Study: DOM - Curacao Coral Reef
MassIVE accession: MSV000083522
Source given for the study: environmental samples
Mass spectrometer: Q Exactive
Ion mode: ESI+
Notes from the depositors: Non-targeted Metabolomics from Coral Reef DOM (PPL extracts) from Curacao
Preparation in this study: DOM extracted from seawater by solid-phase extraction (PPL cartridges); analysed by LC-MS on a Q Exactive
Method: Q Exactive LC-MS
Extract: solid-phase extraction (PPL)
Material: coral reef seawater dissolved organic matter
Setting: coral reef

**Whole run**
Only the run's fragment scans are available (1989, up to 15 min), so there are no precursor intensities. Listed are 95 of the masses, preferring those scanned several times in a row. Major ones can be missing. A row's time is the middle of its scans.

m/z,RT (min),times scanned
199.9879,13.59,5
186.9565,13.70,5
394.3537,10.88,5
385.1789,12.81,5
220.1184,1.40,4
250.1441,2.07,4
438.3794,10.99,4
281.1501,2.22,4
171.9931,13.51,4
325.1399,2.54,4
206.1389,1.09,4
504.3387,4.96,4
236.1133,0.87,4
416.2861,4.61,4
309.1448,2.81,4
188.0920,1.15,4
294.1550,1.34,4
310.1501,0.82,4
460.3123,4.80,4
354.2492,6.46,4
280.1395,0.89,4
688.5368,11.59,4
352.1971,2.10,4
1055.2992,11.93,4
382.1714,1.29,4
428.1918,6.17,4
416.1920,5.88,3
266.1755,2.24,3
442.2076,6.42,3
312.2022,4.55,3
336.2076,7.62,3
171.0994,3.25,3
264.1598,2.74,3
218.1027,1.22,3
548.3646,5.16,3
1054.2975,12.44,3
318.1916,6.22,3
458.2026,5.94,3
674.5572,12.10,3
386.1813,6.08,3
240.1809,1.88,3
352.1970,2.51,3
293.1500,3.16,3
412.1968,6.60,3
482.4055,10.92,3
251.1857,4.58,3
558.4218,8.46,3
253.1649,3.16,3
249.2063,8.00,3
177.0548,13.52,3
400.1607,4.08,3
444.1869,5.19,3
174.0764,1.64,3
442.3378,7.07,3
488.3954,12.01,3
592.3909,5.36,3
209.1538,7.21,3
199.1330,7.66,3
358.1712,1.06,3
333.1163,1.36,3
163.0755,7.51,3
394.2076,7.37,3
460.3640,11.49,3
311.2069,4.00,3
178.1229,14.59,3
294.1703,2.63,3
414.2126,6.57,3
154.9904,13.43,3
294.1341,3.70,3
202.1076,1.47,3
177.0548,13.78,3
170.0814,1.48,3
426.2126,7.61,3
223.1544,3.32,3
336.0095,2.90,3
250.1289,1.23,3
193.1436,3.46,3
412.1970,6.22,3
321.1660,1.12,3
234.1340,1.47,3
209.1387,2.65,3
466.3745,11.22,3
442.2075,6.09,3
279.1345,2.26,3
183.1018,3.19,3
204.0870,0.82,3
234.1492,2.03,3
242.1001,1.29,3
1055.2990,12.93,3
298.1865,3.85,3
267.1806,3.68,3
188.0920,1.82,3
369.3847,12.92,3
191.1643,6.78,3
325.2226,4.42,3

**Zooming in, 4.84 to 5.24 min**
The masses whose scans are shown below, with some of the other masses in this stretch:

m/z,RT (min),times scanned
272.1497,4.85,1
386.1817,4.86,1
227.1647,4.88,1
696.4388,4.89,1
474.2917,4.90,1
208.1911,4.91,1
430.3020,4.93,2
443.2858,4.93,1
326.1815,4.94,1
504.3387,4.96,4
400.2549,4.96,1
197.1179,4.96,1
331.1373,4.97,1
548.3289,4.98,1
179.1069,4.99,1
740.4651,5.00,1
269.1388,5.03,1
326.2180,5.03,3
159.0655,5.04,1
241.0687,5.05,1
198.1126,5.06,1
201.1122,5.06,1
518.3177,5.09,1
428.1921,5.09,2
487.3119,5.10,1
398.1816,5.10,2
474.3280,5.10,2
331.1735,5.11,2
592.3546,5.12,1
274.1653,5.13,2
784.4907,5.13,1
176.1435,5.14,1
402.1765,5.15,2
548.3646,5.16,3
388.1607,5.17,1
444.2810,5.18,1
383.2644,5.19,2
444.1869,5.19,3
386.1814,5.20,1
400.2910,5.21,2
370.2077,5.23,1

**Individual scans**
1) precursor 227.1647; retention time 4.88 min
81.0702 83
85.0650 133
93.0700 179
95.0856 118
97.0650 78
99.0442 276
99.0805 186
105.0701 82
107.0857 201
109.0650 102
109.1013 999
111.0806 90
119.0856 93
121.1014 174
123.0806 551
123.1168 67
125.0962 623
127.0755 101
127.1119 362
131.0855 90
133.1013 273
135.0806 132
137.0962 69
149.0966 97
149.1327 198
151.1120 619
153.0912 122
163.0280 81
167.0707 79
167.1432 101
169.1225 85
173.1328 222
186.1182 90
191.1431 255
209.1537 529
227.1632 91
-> Ion C13H23O3+, likely [M+H]+ of C13H22O3; structure open. Confidence 0.89.
Annotated peaks:
- m/z 81.0702 C6H9+
- m/z 85.0650 C5H9O+
- m/z 93.0700 C7H9+
- m/z 95.0856 C7H11+
- m/z 97.0650 C6H9O+
- m/z 99.0442 C5H7O2+
- m/z 99.0805 C6H11O+
- m/z 105.0701 C8H9+
- m/z 107.0857 C8H11+
- m/z 109.0650 C7H9O+
- m/z 109.1013 C8H13+
- m/z 111.0806 C7H11O+
- m/z 119.0856 C9H11+
- m/z 121.1014 C9H13+
- m/z 123.0806 C8H11O+
- m/z 123.1168 C9H15+
- m/z 125.0962 C8H13O+
- m/z 127.0755 C7H11O2+
- m/z 127.1119 C8H15O+
- m/z 131.0855 C10H11+
- m/z 133.1013 C10H13+
- m/z 137.0962 C9H13O+
- m/z 149.0966 C10H13O+
- m/z 149.1327 C11H17+
- m/z 151.1120 C10H15O+
- m/z 153.0912 C9H13O2+
- m/z 167.1432 C11H19O+
- m/z 169.1225 C10H17O2+
- m/z 173.1328 C13H17+
- m/z 191.1431 C13H19O+
- m/z 209.1537 C13H21O2+
- m/z 227.1632 precursor
Ranked candidates for C13H22O3 [M+H]+:
- 6,6-dimethyl-2,5,10-undecanetrione, CC(=O)CCCC(C)(C)C(=O)CCC(C)=O (0.19)
- something else (0.81)

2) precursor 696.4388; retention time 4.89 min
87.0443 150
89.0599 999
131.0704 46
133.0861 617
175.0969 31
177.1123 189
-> [M+NH4]+ of C30H62O16, probably HO-PEG15-OH, OCCOCCOCCOCCOCCOCCOCCOCCOCCOCCOCCOCCOCCOCCOCCO. Confidence 0.89. Likely class: Organooxygen compounds.
Annotated peaks:
- m/z 87.0443 C4H7O2+
- m/z 89.0599 C4H9O2+ from *CCOCCO
- m/z 131.0704 C6H11O3+
- m/z 133.0861 C6H13O3+ from *CCOCCOCCO
- m/z 177.1123 C8H17O4+ from *CCOCCOCCOCCO
Ranked candidates for C30H62O16 [M+NH4]+:
- HO-PEG15-OH, OCCOCCOCCOCCOCCOCCOCCOCCOCCOCCOCCOCCOCCOCCOCCO (0.89)
- something else (0.11)

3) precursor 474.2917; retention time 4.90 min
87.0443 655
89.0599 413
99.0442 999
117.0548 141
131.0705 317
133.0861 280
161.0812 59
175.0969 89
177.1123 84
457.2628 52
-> Ion C20H44NO11+, likely [M+NH4]+ of C20H40O11; structure open. Confidence 0.98.
Annotated peaks:
- m/z 87.0443 C4H7O2+
- m/z 89.0599 C4H9O2+
- m/z 99.0442 C5H7O2+
- m/z 117.0548 C5H9O3+
- m/z 131.0705 C6H11O3+
- m/z 133.0861 C6H13O3+
- m/z 161.0812 C7H13O4+
- m/z 175.0969 C8H15O4+
- m/z 177.1123 C8H17O4+
Ranked candidates for C20H40O11 [M+NH4]+:
- COC(=O)CCOCCOCCOCCOCCOCCOCCOCCOCCO (0.45)
- something else (0.55)

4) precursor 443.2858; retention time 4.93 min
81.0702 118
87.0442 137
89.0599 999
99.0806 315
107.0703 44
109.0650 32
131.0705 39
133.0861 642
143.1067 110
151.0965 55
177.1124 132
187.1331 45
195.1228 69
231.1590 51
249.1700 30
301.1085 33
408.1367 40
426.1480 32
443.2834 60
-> Ion C20H43O10+, likely [M+H]+ of C20H42O10; structure open. Confidence 0.96. Likely class: Organooxygen compounds.
Annotated peaks:
- m/z 81.0702 C6H9+
- m/z 87.0442 C4H7O2+
- m/z 89.0599 C4H9O2+
- m/z 99.0806 C6H11O+
- m/z 107.0703 C4H11O3+
- m/z 133.0861 C6H13O3+
- m/z 143.1067 C8H15O2+
- m/z 151.0965 C6H15O4+
- m/z 177.1124 C8H17O4+
- m/z 187.1331 C10H19O3+
- m/z 195.1228 C8H19O5+
- m/z 231.1590 C12H23O4+
- m/z 443.2834 precursor
Ranked candidates for C20H42O10 [M+H]+:
- CCC(CO)(COCCOCCOCCO)COCCOCCOCCOCCO (in silico) (0.08)
- CCC(COCCOCCO)(COCCOCCO)COCCOCCOCCO (0.07)
- CCC(O)COCCOCCOCCOCCOCCOCCOCCOCCO (0.04)
- OCCOCCOCCOCCOCCCCC(O)COCCOCCOCCO (in silico) (0.03)
- something else (0.78)

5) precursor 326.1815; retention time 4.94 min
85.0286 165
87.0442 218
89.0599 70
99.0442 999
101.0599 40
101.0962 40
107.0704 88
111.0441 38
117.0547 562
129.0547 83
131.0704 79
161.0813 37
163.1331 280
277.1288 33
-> Ion C13H28NO8+, likely [M+NH4]+ of C13H24O8; structure open. Confidence 0.97.
Annotated peaks:
- m/z 85.0286 C4H5O2+
- m/z 87.0442 C4H7O2+
- m/z 89.0599 C4H9O2+
- m/z 99.0442 C5H7O2+
- m/z 101.0599 C5H9O2+
- m/z 107.0704 C4H11O3+
- m/z 117.0547 C5H9O3+
- m/z 129.0547 C6H9O3+
- m/z 131.0704 C6H11O3+
- m/z 163.1331 C8H19O3+

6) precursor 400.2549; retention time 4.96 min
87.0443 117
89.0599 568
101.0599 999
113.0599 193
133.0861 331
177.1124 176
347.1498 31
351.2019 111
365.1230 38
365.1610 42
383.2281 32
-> Ion C17H38NO9+, likely [M+NH4]+ of C17H34O9; structure open. Confidence 0.98.
Annotated peaks:
- m/z 87.0443 C4H7O2+
- m/z 89.0599 C4H9O2+
- m/z 101.0599 C5H9O2+
- m/z 113.0599 C6H9O2+
- m/z 133.0861 C6H13O3+
- m/z 177.1124 C8H17O4+
- m/z 351.2019 C16H31O8+

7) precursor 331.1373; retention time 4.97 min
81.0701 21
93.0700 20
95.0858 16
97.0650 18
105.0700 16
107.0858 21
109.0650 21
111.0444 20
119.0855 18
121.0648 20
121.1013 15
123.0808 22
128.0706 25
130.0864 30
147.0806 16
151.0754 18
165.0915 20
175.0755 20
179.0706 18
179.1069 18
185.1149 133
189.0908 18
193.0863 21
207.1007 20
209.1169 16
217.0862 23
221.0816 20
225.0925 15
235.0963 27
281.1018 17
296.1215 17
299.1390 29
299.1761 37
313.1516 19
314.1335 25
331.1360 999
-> Elutes with scan 5, and the two masses fit one molecule, C13H24O8, as [M+NH4]+ there and [M+Na]+ here. The ion is then C13H24NaO8+.
Annotated peaks:
- m/z 81.0701 C6H9+
- m/z 93.0700 C7H9+
- m/z 95.0858 C7H11+
- m/z 97.0650 C6H9O+
- m/z 105.0700 C8H9+
- m/z 107.0858 C8H11+
- m/z 109.0650 C7H9O+
- m/z 111.0444 C6H7O2+
- m/z 119.0855 C9H11+
- m/z 121.0648 C8H9O+
- m/z 121.1013 C9H13+
- m/z 123.0808 C8H11O+
- m/z 147.0806 C10H11O+
- m/z 151.0754 C9H11O2+
- m/z 165.0915 C10H13O2+
- m/z 175.0755 C11H11O2+
- m/z 179.0706 C10H11O3+
- m/z 179.1069 C11H15O2+
- m/z 185.1149 C8H18NaO3+
- m/z 189.0908 C12H13O2+
- m/z 193.0863 C11H13O3+
- m/z 207.1007 C12H15O3+
- m/z 209.1169 C12H17O3+
- m/z 221.0816 C12H13O4+
- m/z 235.0963 C13H15O4+
- m/z 331.1360 precursor

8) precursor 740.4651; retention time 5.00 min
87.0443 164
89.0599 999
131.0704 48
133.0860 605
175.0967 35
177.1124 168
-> [M+NH4]+ of C32H66O17, probably HO-PEG16-OH, OCCOCCOCCOCCOCCOCCOCCOCCOCCOCCOCCOCCOCCOCCOCCOCCO. Confidence 0.84. Likely class: Organooxygen compounds.
Annotated peaks:
- m/z 87.0443 C4H7O2+
- m/z 89.0599 C4H9O2+ from *CCOCCO
- m/z 131.0704 C6H11O3+
- m/z 133.0860 C6H13O3+ from *CCOCCOCCO
- m/z 177.1124 C8H17O4+ from *CCOCCOCCOCCO
Ranked candidates for C32H66O17 [M+NH4]+:
- HO-PEG16-OH, OCCOCCOCCOCCOCCOCCOCCOCCOCCOCCOCCOCCOCCOCCOCCOCCO (0.84)
- something else (0.16)

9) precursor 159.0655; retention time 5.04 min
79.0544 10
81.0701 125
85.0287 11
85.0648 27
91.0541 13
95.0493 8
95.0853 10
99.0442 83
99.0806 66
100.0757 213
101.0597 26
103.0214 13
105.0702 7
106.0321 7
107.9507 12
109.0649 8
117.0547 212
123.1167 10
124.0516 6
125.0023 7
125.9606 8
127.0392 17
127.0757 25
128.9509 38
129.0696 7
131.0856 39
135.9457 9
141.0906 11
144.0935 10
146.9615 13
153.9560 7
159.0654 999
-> Ion C7H11O4+, likely [M+H]+ of C7H10O4; structure open. Confidence 0.88.
Annotated peaks:
- m/z 79.0544 C6H7+
- m/z 81.0701 C6H9+
- m/z 85.0287 C4H5O2+
- m/z 85.0648 C5H9O+
- m/z 99.0442 C5H7O2+
- m/z 101.0597 C5H9O2+
- m/z 117.0547 C5H9O3+
- m/z 127.0392 C6H7O3+
- m/z 159.0654 precursor

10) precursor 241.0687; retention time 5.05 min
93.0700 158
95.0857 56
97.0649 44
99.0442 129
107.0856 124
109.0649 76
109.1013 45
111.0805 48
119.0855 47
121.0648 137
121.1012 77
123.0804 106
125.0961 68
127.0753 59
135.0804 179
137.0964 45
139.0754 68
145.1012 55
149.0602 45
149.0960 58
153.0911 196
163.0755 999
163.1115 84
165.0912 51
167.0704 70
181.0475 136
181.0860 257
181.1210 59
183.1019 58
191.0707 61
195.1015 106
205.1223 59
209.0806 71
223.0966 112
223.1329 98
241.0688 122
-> Ion C9H14NaO6+, likely [M+Na]+ of C9H14O6; structure open. Much of the strong signal is not assigned to this ion.

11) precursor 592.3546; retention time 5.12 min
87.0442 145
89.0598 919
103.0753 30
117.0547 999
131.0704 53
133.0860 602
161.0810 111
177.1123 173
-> [M+NH4]+ of C25H50O14, probably COC(=O)COCCOCCOCCOCCOCCOCCOCCOCCOCCOCCOCCO. Confidence 0.74. Likely class: Carboxylic acids and derivatives.
Annotated peaks:
- m/z 87.0442 C4H7O2+
- m/z 89.0598 C4H9O2+ from *CCOCCO
- m/z 117.0547 C5H9O3+
- m/z 131.0704 C6H11O3+
- m/z 133.0860 C6H13O3+ from *CCOCCOCCO
- m/z 161.0810 C7H13O4+
- m/z 177.1123 C8H17O4+ from *CCOCCOCCOCCO
Ranked candidates for C25H50O14 [M+NH4]+:
- COC(=O)COCCOCCOCCOCCOCCOCCOCCOCCOCCOCCOCCO (0.74)
- something else (0.26)

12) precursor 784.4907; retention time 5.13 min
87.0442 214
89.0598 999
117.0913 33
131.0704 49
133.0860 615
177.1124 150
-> [M+NH4]+ of C34H70O18, probably HO-PEG17-OH, OCCOCCOCCOCCOCCOCCOCCOCCOCCOCCOCCOCCOCCOCCOCCOCCOCCO. Confidence 0.87. Likely class: Organooxygen compounds.
Annotated peaks:
- m/z 87.0442 C4H7O2+
- m/z 89.0598 C4H9O2+ from *CCOCCO
- m/z 131.0704 C6H11O3+
- m/z 133.0860 C6H13O3+ from *CCOCCOCCO
- m/z 177.1124 C8H17O4+ from *CCOCCOCCOCCO
Ranked candidates for C34H70O18 [M+NH4]+:
- HO-PEG17-OH, OCCOCCOCCOCCOCCOCCOCCOCCOCCOCCOCCOCCOCCOCCOCCOCCOCCO (0.87)
- something else (0.13)

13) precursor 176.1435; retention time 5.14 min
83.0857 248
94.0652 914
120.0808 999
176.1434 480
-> Composition C12H18N+; not identified further. Confidence 1.00.
Annotated peaks:
- m/z 83.0857 C6H11+
- m/z 94.0652 C6H8N+
- m/z 120.0808 C8H10N+
- m/z 176.1434 precursor

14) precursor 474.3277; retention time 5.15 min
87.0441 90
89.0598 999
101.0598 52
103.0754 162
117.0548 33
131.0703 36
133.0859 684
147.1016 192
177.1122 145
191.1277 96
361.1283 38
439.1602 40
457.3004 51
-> Ion C21H48NO10+, likely [M+NH4]+ of C21H44O10; structure open. Confidence 0.96. Likely class: Organooxygen compounds.
Annotated peaks:
- m/z 87.0441 C4H7O2+
- m/z 89.0598 C4H9O2+
- m/z 101.0598 C5H9O2+
- m/z 103.0754 C5H11O2+
- m/z 133.0859 C6H13O3+
- m/z 147.1016 C7H15O3+
- m/z 177.1122 C8H17O4+
- m/z 191.1277 C9H19O4+
- m/z 457.3004 C21H45O10+
Ranked candidates for C21H44O10 [M+NH4]+:
- CCOCCOCCOCCOCCOCCOCCOCCOCCOCCOC (0.12)
- something else (0.88)

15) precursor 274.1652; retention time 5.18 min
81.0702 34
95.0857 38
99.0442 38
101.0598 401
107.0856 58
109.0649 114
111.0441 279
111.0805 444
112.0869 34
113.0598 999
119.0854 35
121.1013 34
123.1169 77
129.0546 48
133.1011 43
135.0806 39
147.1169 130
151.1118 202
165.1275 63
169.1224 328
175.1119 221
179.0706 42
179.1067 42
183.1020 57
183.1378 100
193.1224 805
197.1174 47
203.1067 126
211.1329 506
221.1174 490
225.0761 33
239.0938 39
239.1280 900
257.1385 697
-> Ion C13H24NO5+, likely [M+NH4]+ of C13H20O5; structure open. Confidence 0.99.
Annotated peaks:
- m/z 101.0598 C5H9O2+
- m/z 107.0856 C8H11+
- m/z 109.0649 C7H9O+
- m/z 111.0441 C6H7O2+
- m/z 111.0805 C7H11O+
- m/z 113.0598 C6H9O2+
- m/z 123.1169 C9H15+
- m/z 129.0546 C6H9O3+
- m/z 133.1011 C10H13+
- m/z 147.1169 C11H15+
- m/z 151.1118 C10H15O+
- m/z 165.1275 C11H17O+
- m/z 169.1224 C10H17O2+
- m/z 175.1119 C12H15O+
- m/z 179.0706 C10H11O3+
- m/z 179.1067 C11H15O2+
- m/z 183.1020 C10H15O3+
- m/z 183.1378 C11H19O2+
- m/z 193.1224 C12H17O2+
- m/z 197.1174 C11H17O3+
- m/z 203.1067 C13H15O2+
- m/z 211.1329 C12H19O3+
- m/z 221.1174 C13H17O3+
- m/z 239.1280 C13H19O4+
- m/z 257.1385 C13H21O5+
Ranked candidates for C13H20O5 [M+NH4]+:
- CC1CC(C)(C2OC(=O)C(C)C(O)C2C)OC1=O (0.37)
- CC(=O)C1(C)CC2(O)CC(C)(C(C)=O)OC2(C)O1 (0.08)
- something else (0.55)

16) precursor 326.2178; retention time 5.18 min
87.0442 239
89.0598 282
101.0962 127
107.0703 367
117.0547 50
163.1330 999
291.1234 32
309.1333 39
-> Ion C14H32NO7+, likely [M+NH4]+ of C14H28O7; structure open. Confidence 0.98. Likely class: Organooxygen compounds.
Annotated peaks:
- m/z 87.0442 C4H7O2+
- m/z 89.0598 C4H9O2+
- m/z 101.0962 C6H13O+
- m/z 107.0703 C4H11O3+
- m/z 117.0547 C5H9O3+
- m/z 163.1330 C8H19O3+
Ranked candidates for C14H28O7 [M+NH4]+:
- CCCCOCCOCCOC1OC(C)C(O)C(O)C1O (in silico) (0.14)
- CC(C)COCCOCCOC1OC(C)C(O)C(O)C1O (0.05)
- something else (0.81)

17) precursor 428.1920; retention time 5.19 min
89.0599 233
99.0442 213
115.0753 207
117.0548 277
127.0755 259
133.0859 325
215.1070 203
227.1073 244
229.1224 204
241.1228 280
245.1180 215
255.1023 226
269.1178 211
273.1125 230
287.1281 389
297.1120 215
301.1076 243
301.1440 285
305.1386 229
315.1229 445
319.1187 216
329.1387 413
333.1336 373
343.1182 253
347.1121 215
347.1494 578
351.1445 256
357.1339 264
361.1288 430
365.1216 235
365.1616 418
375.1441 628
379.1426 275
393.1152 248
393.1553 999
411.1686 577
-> Ion C20H30NO9+, likely [M+NH4]+ of C20H26O9; structure open. Confidence 0.98.
Annotated peaks:
- m/z 89.0599 C4H9O2+
- m/z 99.0442 C5H7O2+
- m/z 115.0753 C6H11O2+
- m/z 117.0548 C5H9O3+
- m/z 127.0755 C7H11O2+
- m/z 133.0859 C6H13O3+
- m/z 215.1070 C14H15O2+
- m/z 227.1073 C15H15O2+
- m/z 229.1224 C15H17O2+
- m/z 245.1180 C15H17O3+
- m/z 269.1178 C17H17O3+
- m/z 287.1281 C17H19O4+
- m/z 297.1120 C18H17O4+
- m/z 301.1076 C17H17O5+
- m/z 301.1440 C18H21O4+
- m/z 305.1386 C17H21O5+
- m/z 315.1229 C18H19O5+
- m/z 319.1187 C17H19O6+
- m/z 329.1387 C19H21O5+
- m/z 333.1336 C18H21O6+
- m/z 343.1182 C19H19O6+
- m/z 347.1121 C18H19O7+
- m/z 347.1494 C19H23O6+
- m/z 351.1445 C18H23O7+
- m/z 357.1339 C20H21O6+
- m/z 361.1288 C19H21O7+
- m/z 375.1441 C20H23O7+
- m/z 393.1553 C20H25O8+

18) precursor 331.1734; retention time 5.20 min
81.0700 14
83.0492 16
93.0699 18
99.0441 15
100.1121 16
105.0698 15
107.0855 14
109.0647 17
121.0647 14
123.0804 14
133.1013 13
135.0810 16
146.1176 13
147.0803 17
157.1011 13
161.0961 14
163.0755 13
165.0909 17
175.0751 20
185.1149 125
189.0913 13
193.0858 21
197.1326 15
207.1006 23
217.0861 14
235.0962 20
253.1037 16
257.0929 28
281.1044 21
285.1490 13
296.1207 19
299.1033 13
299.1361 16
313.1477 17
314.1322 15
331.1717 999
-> Appears at about the same time as scan 16, and together they fit one molecule, C14H28O7, as [M+NH4]+ there and [M+Na]+ here. The ion is then C14H28NaO7+.
Annotated peaks:
- m/z 81.0700 C6H9+
- m/z 83.0492 C5H7O+
- m/z 93.0699 C7H9+
- m/z 99.0441 C5H7O2+
- m/z 105.0698 C8H9+
- m/z 107.0855 C8H11+
- m/z 109.0647 C7H9O+
- m/z 121.0647 C8H9O+
- m/z 123.0804 C8H11O+
- m/z 133.1013 C10H13+
- m/z 135.0810 C9H11O+
- m/z 147.0803 C10H11O+
- m/z 157.1011 C12H13+
- m/z 161.0961 C11H13O+
- m/z 163.0755 C10H11O2+
- m/z 165.0909 C10H13O2+
- m/z 175.0751 C11H11O2+
- m/z 185.1149 C8H18NaO3+
- m/z 189.0913 C12H13O2+
- m/z 193.0858 C11H13O3+
- m/z 331.1717 precursor

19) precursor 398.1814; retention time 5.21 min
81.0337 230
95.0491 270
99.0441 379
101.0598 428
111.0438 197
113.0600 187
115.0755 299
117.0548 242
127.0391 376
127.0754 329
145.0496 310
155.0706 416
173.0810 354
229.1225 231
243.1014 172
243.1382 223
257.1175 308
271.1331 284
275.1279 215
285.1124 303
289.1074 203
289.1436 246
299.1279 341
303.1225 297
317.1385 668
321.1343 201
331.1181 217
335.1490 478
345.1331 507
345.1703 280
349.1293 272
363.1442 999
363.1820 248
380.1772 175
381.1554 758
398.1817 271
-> Ion C19H28NO8+, likely [M+NH4]+ of C19H24O8; structure open. Confidence 0.95.
Annotated peaks:
- m/z 81.0337 C5H5O+
- m/z 95.0491 C6H7O+
- m/z 99.0441 C5H7O2+
- m/z 101.0598 C5H9O2+
- m/z 111.0438 C6H7O2+
- m/z 113.0600 C6H9O2+
- m/z 115.0755 C6H11O2+
- m/z 117.0548 C5H9O3+
- m/z 127.0391 C6H7O3+
- m/z 127.0754 C7H11O2+
- m/z 145.0496 C6H9O4+
- m/z 155.0706 C8H11O3+
- m/z 173.0810 C8H13O4+
- m/z 229.1225 C15H17O2+
- m/z 243.1382 C16H19O2+
- m/z 257.1175 C16H17O3+
- m/z 271.1331 C17H19O3+
- m/z 275.1279 C16H19O4+
- m/z 285.1124 C17H17O4+
- m/z 289.1074 C16H17O5+
- m/z 289.1436 C17H21O4+
- m/z 299.1279 C18H19O4+
- m/z 303.1225 C17H19O5+
- m/z 317.1385 C18H21O5+
- m/z 321.1343 C17H21O6+
- m/z 331.1181 C18H19O6+
- m/z 335.1490 C18H23O6+
- m/z 345.1331 C19H21O6+
- m/z 349.1293 C18H21O7+
- m/z 363.1442 C19H23O7+
- m/z 381.1554 C19H25O8+
- m/z 398.1817 precursor

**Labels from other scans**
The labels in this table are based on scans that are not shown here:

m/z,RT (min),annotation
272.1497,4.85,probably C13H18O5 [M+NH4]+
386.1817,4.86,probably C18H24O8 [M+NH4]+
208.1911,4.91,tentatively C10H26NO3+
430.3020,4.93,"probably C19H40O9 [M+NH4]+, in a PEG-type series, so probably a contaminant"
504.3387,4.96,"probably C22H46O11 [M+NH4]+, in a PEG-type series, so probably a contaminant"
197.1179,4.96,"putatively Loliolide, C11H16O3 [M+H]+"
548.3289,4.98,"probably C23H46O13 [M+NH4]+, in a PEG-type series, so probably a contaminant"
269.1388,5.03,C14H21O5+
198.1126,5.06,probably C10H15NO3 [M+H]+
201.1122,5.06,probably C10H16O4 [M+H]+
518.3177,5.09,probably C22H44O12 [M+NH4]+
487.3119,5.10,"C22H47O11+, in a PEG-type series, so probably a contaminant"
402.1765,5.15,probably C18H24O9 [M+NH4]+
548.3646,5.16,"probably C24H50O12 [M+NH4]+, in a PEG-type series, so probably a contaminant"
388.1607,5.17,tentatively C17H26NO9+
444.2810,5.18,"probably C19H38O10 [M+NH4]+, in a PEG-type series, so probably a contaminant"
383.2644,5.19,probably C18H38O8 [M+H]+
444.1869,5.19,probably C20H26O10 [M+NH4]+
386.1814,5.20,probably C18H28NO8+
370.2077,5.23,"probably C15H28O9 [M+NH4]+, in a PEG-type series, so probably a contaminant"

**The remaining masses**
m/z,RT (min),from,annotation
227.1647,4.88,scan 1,probably C13H22O3 [M+H]+
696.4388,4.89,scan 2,"likely HO-PEG15-OH, C30H62O16 [M+NH4]+, usually a lab contaminant"
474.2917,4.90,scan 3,probably C20H40O11 [M+NH4]+
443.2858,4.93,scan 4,"probably C20H42O10 [M+H]+, in a PEG-type series, so probably a contaminant"
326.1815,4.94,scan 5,"probably C13H24O8 [M+NH4]+, in a PEG-type series, so probably a contaminant"
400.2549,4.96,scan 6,"probably C17H34O9 [M+NH4]+, in a PEG-type series, so probably a contaminant"
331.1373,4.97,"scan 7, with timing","probably [M+Na]+ of the molecule that gives 326.1815 (C13H24O8), in a PEG-type series, so probably a contaminant"
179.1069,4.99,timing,probably [M+H-H2O]+ of the molecule that gives 197.1179 (putatively Loliolide)
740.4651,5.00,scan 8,"likely HO-PEG16-OH, C32H66O17 [M+NH4]+, usually a lab contaminant"
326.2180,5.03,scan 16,probably C14H28O7 [M+NH4]+
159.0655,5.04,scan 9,probably C7H10O4 [M+H]+
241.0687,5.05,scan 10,probably C9H14O6 [M+Na]+ (the spectrum may be mixed)
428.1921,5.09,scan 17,probably C20H26O9 [M+NH4]+
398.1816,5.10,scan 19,probably C19H24O8 [M+NH4]+
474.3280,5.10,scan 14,"probably C21H44O10 [M+NH4]+, in a PEG-type series, so probably a contaminant"
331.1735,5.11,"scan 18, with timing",probably [M+Na]+ of the molecule that gives 326.2180 (C14H28O7)
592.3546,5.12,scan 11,"likely COC(=O)COCCOCCOCCOCCOCCOCCOCCOCCOCCOCCOCCO, C25H50O14 [M+NH4]+, usually a lab contaminant"
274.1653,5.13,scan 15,probably C13H20O5 [M+NH4]+
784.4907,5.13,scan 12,"likely HO-PEG17-OH, C34H70O18 [M+NH4]+, usually a lab contaminant"
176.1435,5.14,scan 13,C12H18N+
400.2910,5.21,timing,probably [M+NH4]+ of the molecule that gives 383.2644 (C18H38O8)

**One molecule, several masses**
- At 4.94 min, 2 masses probably come from one molecule, C13H24O8, in a PEG-type series, so probably a contaminant: 326.1815 [M+NH4]+ and 331.1373 [M+Na]+.
- At 4.96 min, 2 masses probably come from one molecule, putatively Loliolide (C11H16O3): 197.1179 [M+H]+ and 179.1069 [M+H-H2O]+.
- At 5.03 min, 2 masses probably come from one molecule, C14H28O7: 326.2180 [M+NH4]+ and 331.1735 [M+Na]+.
- At 5.19 min, 2 masses probably come from one molecule, C18H38O8: 383.2644 [M+H]+ and 400.2910 [M+NH4]+.